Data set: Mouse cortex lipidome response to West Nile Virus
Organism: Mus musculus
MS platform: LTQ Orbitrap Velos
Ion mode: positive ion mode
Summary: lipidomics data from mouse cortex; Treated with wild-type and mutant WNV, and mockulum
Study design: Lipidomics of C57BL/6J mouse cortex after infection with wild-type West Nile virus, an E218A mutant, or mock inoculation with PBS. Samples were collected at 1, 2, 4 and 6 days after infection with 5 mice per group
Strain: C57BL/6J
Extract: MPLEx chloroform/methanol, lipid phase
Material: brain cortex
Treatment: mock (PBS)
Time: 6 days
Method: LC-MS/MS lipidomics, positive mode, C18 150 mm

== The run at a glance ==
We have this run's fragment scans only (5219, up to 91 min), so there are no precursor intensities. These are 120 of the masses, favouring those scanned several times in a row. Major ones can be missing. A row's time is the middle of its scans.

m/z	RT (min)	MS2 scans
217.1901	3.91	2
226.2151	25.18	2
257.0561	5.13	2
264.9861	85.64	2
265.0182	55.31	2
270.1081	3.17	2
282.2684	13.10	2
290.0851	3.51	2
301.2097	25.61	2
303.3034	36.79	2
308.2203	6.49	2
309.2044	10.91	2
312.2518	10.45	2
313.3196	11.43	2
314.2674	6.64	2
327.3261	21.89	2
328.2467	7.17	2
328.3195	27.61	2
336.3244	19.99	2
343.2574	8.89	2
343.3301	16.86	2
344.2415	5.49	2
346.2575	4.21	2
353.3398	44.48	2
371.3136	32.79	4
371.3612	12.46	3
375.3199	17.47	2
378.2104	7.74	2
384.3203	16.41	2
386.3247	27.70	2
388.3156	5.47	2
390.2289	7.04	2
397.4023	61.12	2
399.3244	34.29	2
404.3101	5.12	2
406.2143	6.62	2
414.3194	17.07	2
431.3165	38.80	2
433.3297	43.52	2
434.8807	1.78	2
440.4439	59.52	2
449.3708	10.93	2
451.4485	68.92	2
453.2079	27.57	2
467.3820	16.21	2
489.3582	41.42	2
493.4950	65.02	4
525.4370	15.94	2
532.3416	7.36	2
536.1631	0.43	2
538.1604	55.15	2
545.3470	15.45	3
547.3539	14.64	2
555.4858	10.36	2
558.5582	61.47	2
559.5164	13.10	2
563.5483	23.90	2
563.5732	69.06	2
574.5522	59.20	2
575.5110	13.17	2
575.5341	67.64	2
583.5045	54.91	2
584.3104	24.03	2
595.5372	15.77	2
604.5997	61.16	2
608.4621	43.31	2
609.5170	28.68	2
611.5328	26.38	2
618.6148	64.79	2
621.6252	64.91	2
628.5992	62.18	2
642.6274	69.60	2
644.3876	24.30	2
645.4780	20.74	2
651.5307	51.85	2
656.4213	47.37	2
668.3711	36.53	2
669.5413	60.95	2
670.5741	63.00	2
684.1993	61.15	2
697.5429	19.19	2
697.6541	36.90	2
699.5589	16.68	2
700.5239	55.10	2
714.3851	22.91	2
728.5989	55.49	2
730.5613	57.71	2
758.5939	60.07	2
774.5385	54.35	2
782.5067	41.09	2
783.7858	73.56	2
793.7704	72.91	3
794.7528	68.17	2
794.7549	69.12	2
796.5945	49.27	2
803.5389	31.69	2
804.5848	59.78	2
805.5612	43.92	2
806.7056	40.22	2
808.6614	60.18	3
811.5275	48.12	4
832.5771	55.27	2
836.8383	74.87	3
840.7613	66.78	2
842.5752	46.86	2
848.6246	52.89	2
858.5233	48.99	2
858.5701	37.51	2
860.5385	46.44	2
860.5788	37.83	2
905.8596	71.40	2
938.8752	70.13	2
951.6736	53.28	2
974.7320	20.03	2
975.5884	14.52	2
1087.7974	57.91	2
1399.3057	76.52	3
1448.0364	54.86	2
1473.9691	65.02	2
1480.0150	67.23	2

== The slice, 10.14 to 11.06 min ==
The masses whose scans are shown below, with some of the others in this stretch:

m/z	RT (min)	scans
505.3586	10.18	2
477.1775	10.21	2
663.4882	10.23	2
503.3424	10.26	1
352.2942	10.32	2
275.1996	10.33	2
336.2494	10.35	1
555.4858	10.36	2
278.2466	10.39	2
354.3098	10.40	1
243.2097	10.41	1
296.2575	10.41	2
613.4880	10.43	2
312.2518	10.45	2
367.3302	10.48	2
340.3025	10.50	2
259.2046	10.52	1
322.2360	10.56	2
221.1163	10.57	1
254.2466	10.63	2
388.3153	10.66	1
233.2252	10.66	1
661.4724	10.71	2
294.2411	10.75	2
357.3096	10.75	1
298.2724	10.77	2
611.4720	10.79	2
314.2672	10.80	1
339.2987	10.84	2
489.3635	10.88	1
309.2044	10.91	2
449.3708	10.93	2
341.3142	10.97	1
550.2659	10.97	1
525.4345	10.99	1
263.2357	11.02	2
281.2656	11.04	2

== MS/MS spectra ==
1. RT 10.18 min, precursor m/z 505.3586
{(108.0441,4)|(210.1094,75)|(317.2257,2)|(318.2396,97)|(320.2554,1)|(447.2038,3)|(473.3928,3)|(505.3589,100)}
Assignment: The ion is C27H50N2NaO5+.
Assigned peaks: 505.3589 = precursor | 318.2396 = C18H33NNaO2+ (C9H17NO3 lost) | 210.1094 = C9H17NNaO3+

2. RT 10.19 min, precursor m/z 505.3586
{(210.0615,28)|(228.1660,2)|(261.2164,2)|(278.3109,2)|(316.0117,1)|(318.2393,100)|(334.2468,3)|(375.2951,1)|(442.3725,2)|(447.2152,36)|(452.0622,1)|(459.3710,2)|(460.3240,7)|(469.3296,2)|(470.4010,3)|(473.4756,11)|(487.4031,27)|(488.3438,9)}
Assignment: The ion is C27H50N2NaO5+. A better scan would help confirm this.
Assigned peaks: 318.2393 = C18H33NNaO2+ (C9H17NO3 lost)

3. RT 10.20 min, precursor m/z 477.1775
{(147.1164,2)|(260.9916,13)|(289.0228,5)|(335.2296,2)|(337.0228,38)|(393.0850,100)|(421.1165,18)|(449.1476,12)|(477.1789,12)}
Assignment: Ion formula probably C21H35O8P2+. A better scan would help confirm this.
Candidates for C21H34O8P2 [M+H]+, with the chance of each: CCOP1(=O)OCC2(CO1)COP(=O)(Oc1ccc(C(C)(C)C)cc1C(C)(C)C)OC2 (in silico), p=7% | CCOP1(=O)OCC2(CO1)COP(=O)(Oc1c(C(C)(C)C)cccc1C(C)(C)C)OC2 (in silico), p=3% | none of these, p=90%
Assigned peaks: 477.1789 = precursor | 449.1476 = C19H31O8P2+ (C2H4 lost) | 421.1165 = C17H27O8P2+ (C4H8 lost) | 393.0850 = C15H23O8P2+ (C6H12 lost) | 337.0228 = C11H15O8P2+ (C10H20 lost) | 289.0228 = C7H15O8P2+ (C14H20 lost) | 260.9916 = C5H11O8P2+

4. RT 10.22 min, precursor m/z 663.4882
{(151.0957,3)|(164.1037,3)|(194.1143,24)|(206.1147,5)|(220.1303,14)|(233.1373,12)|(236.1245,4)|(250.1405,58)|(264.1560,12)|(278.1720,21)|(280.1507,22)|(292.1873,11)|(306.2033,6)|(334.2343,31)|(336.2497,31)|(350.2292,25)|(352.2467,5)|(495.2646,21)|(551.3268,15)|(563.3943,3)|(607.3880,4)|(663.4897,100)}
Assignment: Ion formula probably C36H68N2NaO7+. This spectrum alone may not be enough to confirm it.
Candidates for C36H68N2O7 [M+Na]+, with the chance of each: CC(C)CCCCCCCCCCCC(=O)OC(CCCCCCCCCCC(C)C)CC(=O)NCC(=O)NC(CO)C(=O)O, p=18% | CC(C)CCCCCCCCCCCC(CC(=O)NCC(=O)NC(CO)C(=O)O)OC(=O)CCCCCCCCCCC(C)C (in silico), p=4% | Topostin D (D640), CCCCCCCCCCCCCC(CC(=O)NCC(=O)NC(CO)C(=O)O)OC(=O)CCCCCCCCCCCC(C)C, p=3% | NAGlySer 15:0/16:0, CCCCCCCCCCCCCCC(=O)OC(CCCCCCCC)CCCCCCC(=O)NCC(=O)NC(CO)C(=O)O, p=3% | none of these, p=72%
Assigned peaks: 663.4897 = precursor | 352.2467 = C20H34NO4+ | 350.2292 = C18H33NNaO4+ | 336.2497 = C18H35NNaO3+ | 334.2343 = C18H33NNaO3+ | 306.2033 = C16H29NNaO3+ | 292.1873 = C15H27NNaO3+ | 280.1507 = C13H23NNaO4+ | 278.1720 = C14H25NNaO3+ | 264.1560 = C13H23NNaO3+ | 250.1405 = C12H21NNaO3+ | 236.1245 = C11H19NNaO3+ | 233.1373 = C11H21O5+ | 220.1303 = C11H19NNaO2+ | 206.1147 = C10H17NNaO2+ | 194.1143 = C9H17NNaO2+ | 164.1037 = C8H15NNaO+ | 151.0957 = C6H15O4+

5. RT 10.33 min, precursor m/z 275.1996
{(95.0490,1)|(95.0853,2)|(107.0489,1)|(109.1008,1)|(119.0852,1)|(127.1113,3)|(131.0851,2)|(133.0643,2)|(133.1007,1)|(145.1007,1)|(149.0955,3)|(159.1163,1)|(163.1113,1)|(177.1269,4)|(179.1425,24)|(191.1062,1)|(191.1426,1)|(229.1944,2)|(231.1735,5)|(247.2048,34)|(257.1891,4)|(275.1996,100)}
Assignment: The ion is C18H27O2+.
Assigned peaks: 275.1996 = precursor | 257.1891 = C18H25O+ (H2O lost) | 247.2048 = C17H27O+ (CO lost) | 231.1735 = C16H23O+ (C2H4O lost) | 229.1944 = C17H25+ (CH2O2 lost) | 179.1425 = C12H19O+ (C6H8O lost) | 177.1269 = C12H17O+ (C6H10O lost) | 163.1113 = C11H15O+ (C7H12O lost) | 149.0955 = C10H13O+ (C8H14O lost) | 133.0643 = C9H9O+ (C9H18O lost) | 131.0851 = C10H11+ (C8H16O2 lost) | 127.1113 = C8H15O+ (C10H12O lost) | 109.1008 = C8H13+ (C10H14O2 lost) | 95.0853 = C7H11+ (C11H16O2 lost)

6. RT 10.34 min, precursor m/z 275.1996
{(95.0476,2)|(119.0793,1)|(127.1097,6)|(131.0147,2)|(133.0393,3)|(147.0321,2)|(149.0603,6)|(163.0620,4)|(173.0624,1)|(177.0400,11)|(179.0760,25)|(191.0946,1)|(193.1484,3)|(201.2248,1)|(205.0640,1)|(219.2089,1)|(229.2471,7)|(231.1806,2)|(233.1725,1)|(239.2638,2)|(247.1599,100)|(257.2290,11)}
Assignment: The ion is C18H27O2+. A better scan would help confirm this. Some main peaks are unassigned, so the spectrum may be mixed.

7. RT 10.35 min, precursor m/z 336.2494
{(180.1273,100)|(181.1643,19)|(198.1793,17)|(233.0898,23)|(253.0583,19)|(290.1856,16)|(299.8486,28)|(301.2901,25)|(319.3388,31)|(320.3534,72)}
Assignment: Ion formula probably C18H35NNaO3+. This ion alone may not settle the call.

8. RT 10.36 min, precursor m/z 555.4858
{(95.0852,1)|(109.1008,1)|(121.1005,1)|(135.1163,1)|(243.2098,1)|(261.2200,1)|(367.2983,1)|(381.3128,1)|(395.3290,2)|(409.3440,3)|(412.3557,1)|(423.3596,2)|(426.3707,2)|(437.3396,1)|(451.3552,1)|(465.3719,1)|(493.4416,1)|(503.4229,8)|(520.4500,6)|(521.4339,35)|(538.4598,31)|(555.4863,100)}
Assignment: Ion formula probably C36H63N2O2+. A better scan would help confirm this.

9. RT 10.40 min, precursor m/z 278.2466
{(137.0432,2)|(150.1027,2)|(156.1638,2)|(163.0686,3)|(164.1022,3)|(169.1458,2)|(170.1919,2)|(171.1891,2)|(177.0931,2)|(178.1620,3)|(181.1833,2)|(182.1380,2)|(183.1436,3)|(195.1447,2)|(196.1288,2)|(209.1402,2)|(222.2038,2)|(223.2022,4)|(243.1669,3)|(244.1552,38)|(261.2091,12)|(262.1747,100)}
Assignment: The ion is C18H32NO+. A better scan would help confirm this. Some main peaks are unassigned, so the spectrum may be mixed.

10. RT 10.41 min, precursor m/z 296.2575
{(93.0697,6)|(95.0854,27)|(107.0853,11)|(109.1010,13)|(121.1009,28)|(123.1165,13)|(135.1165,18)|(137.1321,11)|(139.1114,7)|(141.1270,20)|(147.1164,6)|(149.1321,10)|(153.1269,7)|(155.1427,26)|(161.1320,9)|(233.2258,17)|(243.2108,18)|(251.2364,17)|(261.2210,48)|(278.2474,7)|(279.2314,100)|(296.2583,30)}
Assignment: The ion is C18H34NO2+.
Assigned peaks: 296.2583 = precursor | 279.2314 = C18H31O2+ (NH3 lost) | 278.2474 = C18H32NO+ (H2O lost) | 261.2210 = C18H29O+ (H2O + NH3 lost) | 251.2364 = C17H31O+ (CH3NO lost) | 243.2108 = C18H27+ (2 H2O + NH3 lost) | 233.2258 = C17H29+ (CH5NO2 lost) | 161.1320 = C12H17+ | 155.1427 = C10H19O+ (C8H15NO lost) | 153.1269 = C10H17O+ (C8H17NO lost) | 149.1321 = C11H17+ (C7H17NO2 lost) | 147.1164 = C11H15+ | 141.1270 = C9H17O+ (C9H17NO lost) | 139.1114 = C9H15O+ (C9H19NO lost) | 137.1321 = C10H17+ (C8H17NO2 lost) | 135.1165 = C10H15+ (C8H19NO2 lost) | 123.1165 = C9H15+ (C9H19NO2 lost) | 121.1009 = C9H13+ (C9H21NO2 lost) | 109.1010 = C8H13+ (C10H21NO2 lost) | 107.0853 = C8H11+ (C10H23NO2 lost) | 95.0854 = C7H11+ | 93.0697 = C7H9+

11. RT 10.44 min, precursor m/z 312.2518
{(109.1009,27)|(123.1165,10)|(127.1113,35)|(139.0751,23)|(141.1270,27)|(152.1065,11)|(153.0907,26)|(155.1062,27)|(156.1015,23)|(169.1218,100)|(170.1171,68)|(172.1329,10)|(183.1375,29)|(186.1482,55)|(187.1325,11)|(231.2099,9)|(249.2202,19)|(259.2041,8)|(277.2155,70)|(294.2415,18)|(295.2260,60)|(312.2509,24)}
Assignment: The ion is C18H34NO3+.
Assigned peaks: 312.2509 = precursor | 295.2260 = C18H31O3+ (NH3 lost) | 294.2415 = C18H32NO2+ (H2O lost) | 277.2155 = C18H29O2+ (H2O + NH3 lost) | 259.2041 = C18H27O+ (2 H2O + NH3 lost) | 249.2202 = C17H29O+ (CH5NO2 lost) | 231.2099 = C17H27+ | 187.1325 = C10H19O3+ (C8H15N lost) | 186.1482 = C10H20NO2+ (C8H14O lost) | 183.1375 = C11H19O2+ (C7H15NO lost) | 172.1329 = C9H18NO2+ (C9H16O lost) | 170.1171 = C9H16NO2+ (C9H18O lost) | 169.1218 = C10H17O2+ (C8H17NO lost) | 156.1015 = C8H14NO2+ (C10H20O lost) | 155.1062 = C9H15O2+ (C9H19NO lost) | 153.0907 = C9H13O2+ (C9H21NO lost) | 152.1065 = C9H14NO+ (C9H20O2 lost) | 141.1270 = C9H17O+ (C9H17NO2 lost) | 139.0751 = C8H11O2+ (C10H23NO lost) | 127.1113 = C8H15O+ (C10H19NO2 lost) | 123.1165 = C9H15+ (C9H19NO3 lost) | 109.1009 = C8H13+

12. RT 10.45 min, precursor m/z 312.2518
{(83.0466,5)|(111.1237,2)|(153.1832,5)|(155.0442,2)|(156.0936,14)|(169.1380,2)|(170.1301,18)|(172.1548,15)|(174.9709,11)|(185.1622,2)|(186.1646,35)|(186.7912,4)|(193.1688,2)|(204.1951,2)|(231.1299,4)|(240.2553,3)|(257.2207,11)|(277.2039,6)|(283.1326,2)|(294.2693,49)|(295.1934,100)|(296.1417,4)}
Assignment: The ion is C18H34NO3+. A better scan would help confirm this. Some main peaks are unassigned, so the spectrum may be mixed.

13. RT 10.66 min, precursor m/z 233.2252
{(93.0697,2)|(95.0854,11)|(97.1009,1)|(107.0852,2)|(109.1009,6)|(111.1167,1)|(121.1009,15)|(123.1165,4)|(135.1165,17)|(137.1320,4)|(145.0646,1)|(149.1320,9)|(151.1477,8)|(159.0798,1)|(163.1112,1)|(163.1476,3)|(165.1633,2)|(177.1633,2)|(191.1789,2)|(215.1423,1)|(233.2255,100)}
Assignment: The ion is C17H29+.
Candidates for C17H30O [M+H-H2O]+, with the chance of each: heptadeca-7,9,12-trien-6-ol, CCCCC=CCC=CC=CC(O)CCCCC, p=15% | C=CCCCCCC(O)C=CC=CCCCCC (in silico), p=3% | none of these, p=82%
Assigned peaks: 233.2255 = precursor | 191.1789 = C14H23+ (C3H6 lost) | 177.1633 = C13H21+ (C4H8 lost) | 165.1633 = C12H21+ (C5H8 lost) | 163.1476 = C12H19+ (C5H10 lost) | 151.1477 = C11H19+ (C6H10 lost) | 149.1320 = C11H17+ (C6H12 lost) | 137.1320 = C10H17+ (C7H12 lost) | 135.1165 = C10H15+ (C7H14 lost) | 123.1165 = C9H15+ (C8H14 lost) | 121.1009 = C9H13+ (C8H16 lost) | 109.1009 = C8H13+ (C9H16 lost) | 107.0852 = C8H11+ (C9H18 lost) | 97.1009 = C7H13+ (C10H16 lost) | 95.0854 = C7H11+ (C10H18 lost) | 93.0697 = C7H9+ (C10H20 lost)

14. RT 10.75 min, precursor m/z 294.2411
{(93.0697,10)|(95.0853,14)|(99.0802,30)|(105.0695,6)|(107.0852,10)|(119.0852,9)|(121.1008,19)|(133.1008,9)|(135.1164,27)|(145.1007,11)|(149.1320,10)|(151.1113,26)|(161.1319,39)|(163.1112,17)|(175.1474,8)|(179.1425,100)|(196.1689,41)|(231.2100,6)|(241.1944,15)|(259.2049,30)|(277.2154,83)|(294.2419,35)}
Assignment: The ion is C18H32NO2+.
Assigned peaks: 294.2419 = precursor | 277.2154 = C18H29O2+ (NH3 lost) | 259.2049 = C18H27O+ (H2O + NH3 lost) | 241.1944 = C18H25+ (2 H2O + NH3 lost) | 231.2100 = C17H27+ (CH5NO2 lost) | 196.1689 = C12H22NO+ (C6H10O lost) | 179.1425 = C12H19O+ (C6H13NO lost) | 175.1474 = C13H19+ (C5H13NO2 lost) | 163.1112 = C11H15O+ (C7H17NO lost) | 161.1319 = C12H17+ (C6H15NO2 lost) | 151.1113 = C10H15O+ (C8H17NO lost) | 149.1320 = C11H17+ (C7H15NO2 lost) | 145.1007 = C11H13+ | 135.1164 = C10H15+ (C8H17NO2 lost) | 133.1008 = C10H13+ (C8H19NO2 lost) | 121.1008 = C9H13+ (C9H19NO2 lost) | 119.0852 = C9H11+ (C9H21NO2 lost) | 107.0852 = C8H11+ (C10H21NO2 lost) | 105.0695 = C8H9+ (C10H23NO2 lost) | 99.0802 = C6H11O+ (C12H21NO lost) | 95.0853 = C7H11+ (C11H21NO2 lost) | 93.0697 = C7H9+

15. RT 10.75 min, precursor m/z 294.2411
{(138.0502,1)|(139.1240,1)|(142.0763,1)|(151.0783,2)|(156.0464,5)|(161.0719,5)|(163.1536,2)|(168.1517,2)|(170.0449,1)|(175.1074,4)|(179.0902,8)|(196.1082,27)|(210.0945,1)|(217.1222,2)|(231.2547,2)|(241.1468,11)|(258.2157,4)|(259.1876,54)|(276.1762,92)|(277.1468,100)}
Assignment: The ion is C18H32NO2+. A better scan would help confirm this. Some main peaks are unassigned, so the spectrum may be mixed.

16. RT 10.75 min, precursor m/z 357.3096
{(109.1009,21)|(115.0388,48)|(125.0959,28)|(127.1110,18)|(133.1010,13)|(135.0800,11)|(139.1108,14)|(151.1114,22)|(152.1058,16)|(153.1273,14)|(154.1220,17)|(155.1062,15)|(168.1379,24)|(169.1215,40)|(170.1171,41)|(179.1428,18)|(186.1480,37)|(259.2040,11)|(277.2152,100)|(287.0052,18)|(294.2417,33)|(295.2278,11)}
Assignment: Ion formula probably C20H41N2O3+. This spectrum alone may not be enough to confirm it.
Candidates for C20H40N2O3 [M+H]+, with the chance of each: carboxymethyl-dimethyl-[3-(tridecanoylamino)propyl]azanium, CCCCCCCCCCCCC(=O)NCCC[N+](C)(C)CC(=O)[O-], p=15% | 2,5-diaminopentanoic acid pentadecanoic acid, CCCCCCCCCCCCCCC(=O)NC(CCCN)C(=O)O, p=10% | none of these, p=75%
Assigned peaks: 294.2417 = C18H32NO2+ | 186.1480 = C10H20NO2+ (C10H21NO lost) | 179.1428 = C12H19O+ | 170.1171 = C9H16NO2+ (C11H25NO lost) | 169.1215 = C10H17O2+ (C10H24N2O lost) | 168.1379 = C10H18NO+ (C10H23NO2 lost) | 155.1062 = C9H15O2+ | 154.1220 = C9H16NO+ | 153.1273 = C10H17O+ | 152.1058 = C9H14NO+ | 151.1114 = C10H15O+ | 139.1108 = C9H15O+ | 135.0800 = C9H11O+ | 133.1010 = C10H13+ | 127.1110 = C8H15O+ | 125.0959 = C8H13O+ | 115.0388 = C5H7O3+ | 109.1009 = C8H13+

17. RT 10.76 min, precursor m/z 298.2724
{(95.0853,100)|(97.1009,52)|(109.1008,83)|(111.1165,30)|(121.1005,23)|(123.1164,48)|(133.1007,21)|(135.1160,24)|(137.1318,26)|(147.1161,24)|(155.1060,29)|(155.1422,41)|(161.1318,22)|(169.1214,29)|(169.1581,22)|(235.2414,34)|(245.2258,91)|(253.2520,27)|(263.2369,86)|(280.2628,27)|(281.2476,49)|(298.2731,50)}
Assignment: The ion is C18H36NO2+. Class: Fatty Acyls.
Assigned peaks: 298.2731 = precursor | 281.2476 = C18H33O2+ (NH3 lost) | 280.2628 = C18H34NO+ (H2O lost) | 263.2369 = C18H31O+ (H2O + NH3 lost) | 253.2520 = C17H33O+ (CH3NO lost) | 245.2258 = C18H29+ (2 H2O + NH3 lost) | 235.2414 = C17H31+ (CH5NO2 lost) | 169.1581 = C11H21O+ (C7H15NO lost) | 169.1214 = C10H17O2+ (C8H19N lost) | 161.1318 = C12H17+ | 155.1422 = C10H19O+ (C8H17NO lost) | 155.1060 = C9H15O2+ (C9H21N lost) | 147.1161 = C11H15+ | 137.1318 = C10H17+ (C8H19NO2 lost) | 135.1160 = C10H15+ | 133.1007 = C10H13+ | 123.1164 = C9H15+ (C9H21NO2 lost) | 121.1005 = C9H13+ | 111.1165 = C8H15+ (C10H21NO2 lost) | 109.1008 = C8H13+ (C10H23NO2 lost) | 97.1009 = C7H13+ | 95.0853 = C7H11+

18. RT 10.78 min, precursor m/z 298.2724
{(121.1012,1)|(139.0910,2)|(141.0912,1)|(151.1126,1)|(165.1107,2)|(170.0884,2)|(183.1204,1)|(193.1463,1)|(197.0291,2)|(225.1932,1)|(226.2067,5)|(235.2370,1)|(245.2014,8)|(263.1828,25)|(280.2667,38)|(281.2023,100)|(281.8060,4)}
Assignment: Ion formula probably C18H36NO2+. A better scan would help confirm this. Some main peaks are unassigned, so the spectrum may be mixed.

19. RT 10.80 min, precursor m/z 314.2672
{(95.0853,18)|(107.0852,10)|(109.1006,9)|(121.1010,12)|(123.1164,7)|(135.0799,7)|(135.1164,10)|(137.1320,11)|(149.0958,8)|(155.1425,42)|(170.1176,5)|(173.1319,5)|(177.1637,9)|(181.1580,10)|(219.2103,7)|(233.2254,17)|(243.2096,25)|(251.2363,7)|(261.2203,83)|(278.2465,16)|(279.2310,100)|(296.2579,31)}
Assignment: The ion is C18H36NO3+.
Assigned peaks: 296.2579 = C18H34NO2+ (H2O lost) | 279.2310 = C18H31O2+ (H2O + NH3 lost) | 278.2465 = C18H32NO+ (2 H2O lost) | 261.2203 = C18H29O+ (2 H2O + NH3 lost) | 251.2363 = C17H31O+ (CH5NO2 lost) | 243.2096 = C18H27+ | 233.2254 = C17H29+ | 219.2103 = C16H27+ | 181.1580 = C12H21O+ (C6H15NO2 lost) | 170.1176 = C9H16NO2+ (C9H20O lost) | 155.1425 = C10H19O+ (C8H17NO2 lost) | 149.0958 = C10H13O+ | 137.1320 = C10H17+ (C8H19NO3 lost) | 135.1164 = C10H15+ | 135.0799 = C9H11O+ | 123.1164 = C9H15+ (C9H21NO3 lost) | 121.1010 = C9H13+ | 109.1006 = C8H13+ | 107.0852 = C8H11+ | 95.0853 = C7H11+

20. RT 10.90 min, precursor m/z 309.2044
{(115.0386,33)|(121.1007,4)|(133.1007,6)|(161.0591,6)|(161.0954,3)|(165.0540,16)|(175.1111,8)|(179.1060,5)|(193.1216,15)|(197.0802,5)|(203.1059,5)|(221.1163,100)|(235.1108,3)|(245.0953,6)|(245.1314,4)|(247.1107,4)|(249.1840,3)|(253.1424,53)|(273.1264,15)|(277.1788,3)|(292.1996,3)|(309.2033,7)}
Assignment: Likely formula C18H28O4 ([M+H]+, ion C18H29O4+).
Assigned peaks: 309.2033 = precursor | 253.1424 = C14H21O4+ (C4H8 lost) | 221.1163 = C13H17O3+ (C5H12O lost) | 197.0802 = C10H13O4+ (C8H16 lost) | 193.1216 = C12H17O2+ (C6H12O2 lost) | 179.1060 = C11H15O2+ (C7H14O2 lost) | 175.1111 = C12H15O+ (C6H14O3 lost) | 165.0540 = C9H9O3+ (C9H20O lost) | 161.0591 = C10H9O2+ | 133.1007 = C10H13+ (C8H16O4 lost) | 115.0386 = C5H7O3+ (C13H22O lost)

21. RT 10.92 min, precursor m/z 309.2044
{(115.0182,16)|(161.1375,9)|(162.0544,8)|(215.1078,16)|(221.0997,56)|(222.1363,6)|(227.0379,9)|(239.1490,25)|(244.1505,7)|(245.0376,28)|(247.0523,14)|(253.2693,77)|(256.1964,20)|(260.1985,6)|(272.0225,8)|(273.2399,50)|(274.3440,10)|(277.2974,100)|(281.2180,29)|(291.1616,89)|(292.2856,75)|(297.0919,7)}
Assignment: The ion is C18H29O4+. A better scan would help confirm this. Some main peaks are unassigned, so the spectrum may be mixed.

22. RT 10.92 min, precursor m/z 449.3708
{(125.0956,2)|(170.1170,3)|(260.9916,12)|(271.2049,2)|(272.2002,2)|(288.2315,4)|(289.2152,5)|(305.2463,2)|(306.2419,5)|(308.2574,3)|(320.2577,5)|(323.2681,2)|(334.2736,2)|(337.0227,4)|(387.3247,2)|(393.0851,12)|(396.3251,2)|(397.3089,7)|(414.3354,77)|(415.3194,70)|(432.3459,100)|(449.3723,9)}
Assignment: The ion is C27H49N2O3+.
Assigned peaks: 449.3723 = precursor | 432.3459 = C27H46NO3+ (NH3 lost) | 414.3354 = C27H44NO2+ (H2O + NH3 lost) | 320.2577 = C20H34NO2+ (C7H15NO lost) | 306.2419 = C19H32NO2+ (C8H17NO lost) | 289.2152 = C19H29O2+ (C8H20N2O lost)

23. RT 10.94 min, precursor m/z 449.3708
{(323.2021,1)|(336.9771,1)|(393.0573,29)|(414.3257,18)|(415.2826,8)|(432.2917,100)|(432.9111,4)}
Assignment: The ion is C27H49N2O3+. A better scan would help confirm this. Some main peaks are unassigned, so the spectrum may be mixed.

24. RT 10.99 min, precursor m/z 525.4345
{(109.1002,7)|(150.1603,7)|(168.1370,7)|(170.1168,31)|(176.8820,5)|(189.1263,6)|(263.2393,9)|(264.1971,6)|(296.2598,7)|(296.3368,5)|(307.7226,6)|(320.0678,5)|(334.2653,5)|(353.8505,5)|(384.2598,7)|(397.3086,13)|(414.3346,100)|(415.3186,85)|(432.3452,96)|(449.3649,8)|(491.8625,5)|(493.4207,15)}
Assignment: Fragments with one fitting formula: 109.1002 C8H13+. Formula candidates: C29H57N4O4+, score 0.11. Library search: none.

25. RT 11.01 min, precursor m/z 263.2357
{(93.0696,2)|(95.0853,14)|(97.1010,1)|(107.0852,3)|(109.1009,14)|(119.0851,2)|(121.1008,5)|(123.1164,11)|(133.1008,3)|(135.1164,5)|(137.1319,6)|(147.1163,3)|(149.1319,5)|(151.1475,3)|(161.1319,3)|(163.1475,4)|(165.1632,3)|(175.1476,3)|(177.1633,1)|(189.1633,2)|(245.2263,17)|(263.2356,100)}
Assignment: The ion is C18H31O+. Class: Fatty Acyls.
Assigned peaks: 263.2356 = precursor | 245.2263 = C18H29+ (H2O lost) | 189.1633 = C14H21+ (C4H10O lost) | 177.1633 = C13H21+ (C5H10O lost) | 175.1476 = C13H19+ (C5H12O lost) | 165.1632 = C12H21+ (C6H10O lost) | 163.1475 = C12H19+ (C6H12O lost) | 161.1319 = C12H17+ (C6H14O lost) | 151.1475 = C11H19+ (C7H12O lost) | 149.1319 = C11H17+ (C7H14O lost) | 147.1163 = C11H15+ (C7H16O lost) | 137.1319 = C10H17+ (C8H14O lost) | 135.1164 = C10H15+ (C8H16O lost) | 133.1008 = C10H13+ (C8H18O lost) | 123.1164 = C9H15+ (C9H16O lost) | 121.1008 = C9H13+ (C9H18O lost) | 119.0851 = C9H11+ (C9H20O lost) | 109.1009 = C8H13+ (C10H18O lost) | 107.0852 = C8H11+ (C10H20O lost) | 97.1010 = C7H13+ (C11H18O lost) | 95.0853 = C7H11+ (C11H20O lost) | 93.0696 = C7H9+ (C11H22O lost)

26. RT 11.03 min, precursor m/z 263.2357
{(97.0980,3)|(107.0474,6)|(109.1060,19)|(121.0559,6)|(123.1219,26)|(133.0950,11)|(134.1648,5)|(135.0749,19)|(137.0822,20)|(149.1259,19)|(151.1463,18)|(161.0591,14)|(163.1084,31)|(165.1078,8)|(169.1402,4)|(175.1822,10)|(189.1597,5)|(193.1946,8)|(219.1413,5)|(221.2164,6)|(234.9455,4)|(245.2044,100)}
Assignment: The ion is C18H31O+. A better scan would help confirm this. Some main peaks are unassigned, so the spectrum may be mixed.

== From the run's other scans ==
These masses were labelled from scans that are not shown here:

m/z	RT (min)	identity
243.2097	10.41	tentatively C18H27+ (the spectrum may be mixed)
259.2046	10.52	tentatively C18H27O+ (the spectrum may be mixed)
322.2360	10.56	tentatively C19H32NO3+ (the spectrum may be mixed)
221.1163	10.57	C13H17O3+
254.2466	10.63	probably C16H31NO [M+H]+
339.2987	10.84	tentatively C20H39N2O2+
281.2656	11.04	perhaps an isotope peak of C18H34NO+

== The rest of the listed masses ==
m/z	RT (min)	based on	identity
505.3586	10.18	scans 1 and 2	C27H50N2NaO5+
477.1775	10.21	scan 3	tentatively C21H35O8P2+
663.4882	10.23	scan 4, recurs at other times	tentatively C36H68N2NaO7+ (perhaps background, or a peak's tail)
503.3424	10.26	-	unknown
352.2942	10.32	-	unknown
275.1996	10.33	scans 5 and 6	C18H27O2+
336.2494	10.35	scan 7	tentatively C18H35NNaO3+
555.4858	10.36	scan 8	tentatively C36H63N2O2+
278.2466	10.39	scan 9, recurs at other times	probably C18H32NO+ (the spectrum may be mixed) (perhaps background, or a peak's tail)
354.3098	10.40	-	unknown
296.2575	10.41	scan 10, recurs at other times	C18H34NO2+ (perhaps background, or a peak's tail)
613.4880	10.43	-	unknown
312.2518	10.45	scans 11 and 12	C18H34NO3+
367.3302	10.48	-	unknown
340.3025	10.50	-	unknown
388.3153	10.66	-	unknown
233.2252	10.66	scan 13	C17H29+
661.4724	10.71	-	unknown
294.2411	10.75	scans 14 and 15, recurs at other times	C18H32NO2+ (perhaps background, or a peak's tail)
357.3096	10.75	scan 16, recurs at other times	tentatively C20H41N2O3+ (perhaps background, or a peak's tail)
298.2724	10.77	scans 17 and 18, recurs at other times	C18H36NO2+ (perhaps background, or a peak's tail)
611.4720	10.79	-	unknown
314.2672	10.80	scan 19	C18H36NO3+
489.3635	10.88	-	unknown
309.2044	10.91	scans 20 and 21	probably C18H28O4 [M+H]+
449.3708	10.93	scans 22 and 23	C27H49N2O3+
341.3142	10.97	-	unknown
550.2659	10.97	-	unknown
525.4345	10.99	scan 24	unknown
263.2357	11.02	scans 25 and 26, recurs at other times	C18H31O+ (perhaps background, or a peak's tail)